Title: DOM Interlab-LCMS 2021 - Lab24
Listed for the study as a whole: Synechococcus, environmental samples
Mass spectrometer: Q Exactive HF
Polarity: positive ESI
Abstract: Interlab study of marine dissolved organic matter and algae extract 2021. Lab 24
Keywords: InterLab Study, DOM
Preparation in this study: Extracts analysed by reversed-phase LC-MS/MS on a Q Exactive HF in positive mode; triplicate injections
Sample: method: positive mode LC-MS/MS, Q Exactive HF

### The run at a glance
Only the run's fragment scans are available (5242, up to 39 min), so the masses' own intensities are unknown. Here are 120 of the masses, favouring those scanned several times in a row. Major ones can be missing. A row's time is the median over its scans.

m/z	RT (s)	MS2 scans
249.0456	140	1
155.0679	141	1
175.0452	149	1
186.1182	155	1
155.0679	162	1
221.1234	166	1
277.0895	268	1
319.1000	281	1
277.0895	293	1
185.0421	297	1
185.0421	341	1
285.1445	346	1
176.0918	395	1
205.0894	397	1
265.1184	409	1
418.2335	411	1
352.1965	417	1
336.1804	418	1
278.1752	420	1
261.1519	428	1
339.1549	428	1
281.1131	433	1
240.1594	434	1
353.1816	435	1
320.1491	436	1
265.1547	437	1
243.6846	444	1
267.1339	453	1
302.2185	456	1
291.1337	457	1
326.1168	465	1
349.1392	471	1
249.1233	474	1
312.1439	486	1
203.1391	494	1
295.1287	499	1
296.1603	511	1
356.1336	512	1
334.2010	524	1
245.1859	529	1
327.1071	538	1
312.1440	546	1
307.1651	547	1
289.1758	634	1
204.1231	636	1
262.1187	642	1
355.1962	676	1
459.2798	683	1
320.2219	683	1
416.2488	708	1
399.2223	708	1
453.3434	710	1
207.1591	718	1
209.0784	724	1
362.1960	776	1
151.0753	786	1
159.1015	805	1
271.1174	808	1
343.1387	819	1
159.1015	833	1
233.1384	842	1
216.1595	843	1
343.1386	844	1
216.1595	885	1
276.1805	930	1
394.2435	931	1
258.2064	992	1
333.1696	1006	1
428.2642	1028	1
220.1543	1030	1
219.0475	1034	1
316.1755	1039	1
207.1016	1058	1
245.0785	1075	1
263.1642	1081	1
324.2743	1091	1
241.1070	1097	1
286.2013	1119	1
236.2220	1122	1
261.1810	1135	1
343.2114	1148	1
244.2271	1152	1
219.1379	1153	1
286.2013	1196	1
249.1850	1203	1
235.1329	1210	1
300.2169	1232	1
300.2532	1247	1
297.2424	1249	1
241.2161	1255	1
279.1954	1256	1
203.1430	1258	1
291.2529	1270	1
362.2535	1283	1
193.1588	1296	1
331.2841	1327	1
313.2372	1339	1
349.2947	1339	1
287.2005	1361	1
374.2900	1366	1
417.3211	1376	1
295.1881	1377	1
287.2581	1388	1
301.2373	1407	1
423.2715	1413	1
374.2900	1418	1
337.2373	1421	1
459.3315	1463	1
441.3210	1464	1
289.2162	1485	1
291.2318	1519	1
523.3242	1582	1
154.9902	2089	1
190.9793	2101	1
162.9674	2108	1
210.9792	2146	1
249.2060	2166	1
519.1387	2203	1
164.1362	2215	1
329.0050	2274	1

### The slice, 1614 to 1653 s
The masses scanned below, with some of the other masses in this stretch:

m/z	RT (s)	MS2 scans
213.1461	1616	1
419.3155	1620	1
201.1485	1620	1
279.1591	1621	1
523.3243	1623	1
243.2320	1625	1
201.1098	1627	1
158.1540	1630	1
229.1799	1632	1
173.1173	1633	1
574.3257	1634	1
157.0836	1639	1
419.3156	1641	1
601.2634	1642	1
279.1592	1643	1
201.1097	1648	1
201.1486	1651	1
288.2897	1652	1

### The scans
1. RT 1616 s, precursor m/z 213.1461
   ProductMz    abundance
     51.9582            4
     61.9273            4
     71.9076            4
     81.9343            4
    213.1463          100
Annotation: Ion formula C10H22NaO3+; adduct and structure open. Another ion of the same compound would help confirm this.

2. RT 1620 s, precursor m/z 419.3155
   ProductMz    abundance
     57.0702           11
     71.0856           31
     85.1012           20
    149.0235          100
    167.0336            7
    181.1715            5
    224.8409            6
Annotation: Precursor ion composition C26H43O4+; no structure assigned.
Assigned peaks:
  57.0702 C4H9+
  71.0856 C5H11+
  85.1012 C6H13+
  149.0235 C8H5O3+
  167.0336 C8H7O4+

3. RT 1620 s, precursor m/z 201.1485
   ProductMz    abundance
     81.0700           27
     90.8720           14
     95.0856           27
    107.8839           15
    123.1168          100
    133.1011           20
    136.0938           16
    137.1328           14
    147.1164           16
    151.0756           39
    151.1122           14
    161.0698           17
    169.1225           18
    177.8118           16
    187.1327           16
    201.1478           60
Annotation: Ion C11H21O3+, likely [M+H]+ of C11H20O3; structure open.
Assigned peaks:
  81.0700 C6H9+
  95.0856 C7H11+
  123.1168 C9H15+ (C2H6O3 lost)
  133.1011 C10H13+
  137.1328 C10H17+ (CH2O2 + H2O lost)
  147.1164 C11H15+ (3 H2O lost)
  151.1122 C10H15O+
  169.1225 C10H17O2+ (CH4O lost)
  187.1327 C10H19O3+ (CH2 lost)
  201.1478 C11H21O3+ (precursor)

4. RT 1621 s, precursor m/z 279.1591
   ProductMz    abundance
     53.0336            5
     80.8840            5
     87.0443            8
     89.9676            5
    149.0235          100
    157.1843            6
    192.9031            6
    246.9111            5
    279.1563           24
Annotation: Ion C16H23O4+, likely [M+H]+ of C16H22O4; structure open.
Possible structures for C16H22O4 [M+H]+ (probability):
  Octyl hydrogen phthalate, CCCCCCCCOC(=O)c1ccccc1C(=O)O 0.12
  Dibutyl phthalate, CCCCOC(=O)c1ccccc1C(=O)OCCCC 0.04
  Diisobutyl phthalate, CC(C)COC(=O)c1ccccc1C(=O)OCC(C)C 0.04
  none of these 0.80
Assigned peaks:
  87.0443 C4H7O2+
  149.0235 C8H5O3+
  279.1563 C16H23O4+ (precursor)

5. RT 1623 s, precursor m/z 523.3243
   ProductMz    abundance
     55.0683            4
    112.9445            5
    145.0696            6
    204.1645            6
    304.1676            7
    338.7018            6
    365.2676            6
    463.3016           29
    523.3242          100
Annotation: Ion formula probably C27H48NaO8+.

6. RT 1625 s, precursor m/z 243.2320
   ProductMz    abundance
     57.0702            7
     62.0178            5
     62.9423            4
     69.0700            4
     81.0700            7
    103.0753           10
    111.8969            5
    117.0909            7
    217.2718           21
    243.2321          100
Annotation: Ion C15H31O2+, likely [M+H]+ of C15H30O2; structure open.

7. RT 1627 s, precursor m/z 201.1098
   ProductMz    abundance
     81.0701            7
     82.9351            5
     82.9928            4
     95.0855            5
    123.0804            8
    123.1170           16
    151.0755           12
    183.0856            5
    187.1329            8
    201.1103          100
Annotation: Ion formula probably C8H18NaO4+. This spectrum alone may not be enough to confirm it.

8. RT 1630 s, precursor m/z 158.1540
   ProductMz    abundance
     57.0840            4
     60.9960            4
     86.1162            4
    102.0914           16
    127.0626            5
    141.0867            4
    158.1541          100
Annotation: Ion C9H20NO+, likely [M+H]+ of C9H19NO; structure open.

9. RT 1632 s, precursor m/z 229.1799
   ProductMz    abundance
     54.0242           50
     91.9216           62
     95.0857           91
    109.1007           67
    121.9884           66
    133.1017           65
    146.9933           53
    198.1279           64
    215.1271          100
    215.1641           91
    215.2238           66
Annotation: Ion formula probably C13H25O3+. A better scan would help confirm this.

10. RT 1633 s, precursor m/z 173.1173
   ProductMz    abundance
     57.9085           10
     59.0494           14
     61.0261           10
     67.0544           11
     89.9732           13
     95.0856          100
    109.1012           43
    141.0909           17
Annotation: Tentatively Hexacyclonate, O=C(O)CC1(CO)CCCCC1 (C9H16O3, [M+H]+).
Possible structures for C9H16O3 [M+H]+ (probability):
  Hexacyclonate, O=C(O)CC1(CO)CCCCC1 0.53
  none of these 0.47
Assigned peaks:
  59.0494 C3H7O+
  67.0544 C5H7+
  95.0856 C7H11+ (C2H6O3 lost)
  109.1012 C8H13+ (CH2O2 + H2O lost)
  141.0909 C8H13O2+ (CH4O lost)

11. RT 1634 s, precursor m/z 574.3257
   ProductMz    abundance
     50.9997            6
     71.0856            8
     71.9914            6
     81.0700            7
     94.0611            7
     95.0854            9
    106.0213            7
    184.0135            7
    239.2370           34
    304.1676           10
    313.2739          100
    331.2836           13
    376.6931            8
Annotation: A weak lead: SQMG 16:0, C25H48O11S, [M+NH4]+.
Assigned peaks:
  71.0856 C5H11+
  81.0700 C6H9+
  95.0854 C7H11+
  239.2370 C16H31O+
  313.2739 C19H37O3+
  331.2836 C19H39O4+

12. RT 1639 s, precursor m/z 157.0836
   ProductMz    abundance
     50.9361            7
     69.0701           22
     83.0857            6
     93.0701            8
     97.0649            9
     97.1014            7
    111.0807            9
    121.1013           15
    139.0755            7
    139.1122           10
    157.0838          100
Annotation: Ion C6H14NaO3+, likely [M+Na]+ of C6H14O3; structure open.

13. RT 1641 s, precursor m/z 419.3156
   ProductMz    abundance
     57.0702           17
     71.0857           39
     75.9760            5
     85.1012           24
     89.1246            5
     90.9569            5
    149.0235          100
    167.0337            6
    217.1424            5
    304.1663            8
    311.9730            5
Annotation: Level 4: C26H42O4 | [M+H]+.
Assigned peaks:
  57.0702 C4H9+
  71.0857 C5H11+
  85.1012 C6H13+
  149.0235 C8H5O3+
  167.0337 C8H7O4+

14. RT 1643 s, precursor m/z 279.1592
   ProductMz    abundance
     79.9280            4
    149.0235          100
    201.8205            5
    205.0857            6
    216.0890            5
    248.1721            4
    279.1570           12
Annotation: Tentatively Dibutyl phthalate, CCCCOC(=O)c1ccccc1C(=O)OCCCC or a related isomer (C16H22O4, [M+H]+). Likely class: Benzene and substituted derivatives.
Possible structures for C16H22O4 [M+H]+ (probability):
  Dibutyl phthalate, CCCCOC(=O)c1ccccc1C(=O)OCCCC 0.47
  Butyl isobutyl phthalate, CCCCOC(=O)c1ccccc1C(=O)OCC(C)C 0.11
  Diisobutyl phthalate, CC(C)COC(=O)c1ccccc1C(=O)OCC(C)C 0.04
  Octyl hydrogen phthalate, CCCCCCCCOC(=O)c1ccccc1C(=O)O 0.04
  none of these 0.34
Assigned peaks:
  149.0235 C8H5O3+
  205.0857 C12H13O3+ (C4H10O lost)
  279.1570 C16H23O4+ (precursor)

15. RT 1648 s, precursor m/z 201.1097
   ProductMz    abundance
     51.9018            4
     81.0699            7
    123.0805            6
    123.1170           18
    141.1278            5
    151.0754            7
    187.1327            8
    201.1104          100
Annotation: Ion formula probably C8H18NaO4+. This spectrum alone may not be enough to confirm it.

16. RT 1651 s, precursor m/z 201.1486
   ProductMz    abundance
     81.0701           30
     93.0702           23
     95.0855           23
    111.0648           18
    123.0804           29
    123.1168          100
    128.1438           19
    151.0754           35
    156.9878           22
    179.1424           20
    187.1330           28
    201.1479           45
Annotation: Ion C11H21O3+, likely [M+H]+ of C11H20O3; structure open.
Assigned peaks:
  81.0701 C6H9+
  93.0702 C7H9+
  95.0855 C7H11+
  123.0804 C8H11O+
  123.1168 C9H15+ (C2H6O3 lost)
  187.1330 C10H19O3+ (CH2 lost)
  201.1479 C11H21O3+ (precursor)

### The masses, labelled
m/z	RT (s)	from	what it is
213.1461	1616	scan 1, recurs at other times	probably C10H22NaO3+ (perhaps background, or a peak's tail)
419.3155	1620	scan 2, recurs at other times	C26H43O4+ (perhaps background, or a peak's tail)
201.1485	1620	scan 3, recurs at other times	probably C11H20O3 [M+H]+ (perhaps background, or a peak's tail)
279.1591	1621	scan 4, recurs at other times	probably C16H22O4 [M+H]+ (perhaps background, or a peak's tail)
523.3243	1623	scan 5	tentatively C27H48NaO8+
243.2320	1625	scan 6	probably C15H30O2 [M+H]+
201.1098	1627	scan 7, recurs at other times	tentatively C8H18NaO4+ (perhaps background, or a peak's tail)
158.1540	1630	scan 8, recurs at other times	probably C9H19NO [M+H]+ (perhaps background, or a peak's tail)
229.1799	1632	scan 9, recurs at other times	tentatively C13H25O3+ (perhaps background, or a peak's tail)
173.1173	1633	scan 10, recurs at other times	tentatively Hexacyclonate, C9H16O3 [M+H]+ (perhaps background, or a peak's tail)
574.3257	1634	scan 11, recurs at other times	tentatively SQMG 16:0, C25H48O11S [M+NH4]+ (perhaps background, or a peak's tail)
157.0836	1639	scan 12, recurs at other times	probably C6H14O3 [M+Na]+ (perhaps background, or a peak's tail)
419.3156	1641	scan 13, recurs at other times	probably C26H42O4 [M+H]+ (perhaps background, or a peak's tail)
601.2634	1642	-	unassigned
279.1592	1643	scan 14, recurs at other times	tentatively Dibutyl phthalate or an isomer, C16H22O4 [M+H]+, usually a lab contaminant (perhaps background, or a peak's tail)
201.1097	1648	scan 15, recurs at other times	tentatively C8H18NaO4+ (perhaps background, or a peak's tail)
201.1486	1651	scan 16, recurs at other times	probably C11H20O3 [M+H]+ (perhaps background, or a peak's tail)
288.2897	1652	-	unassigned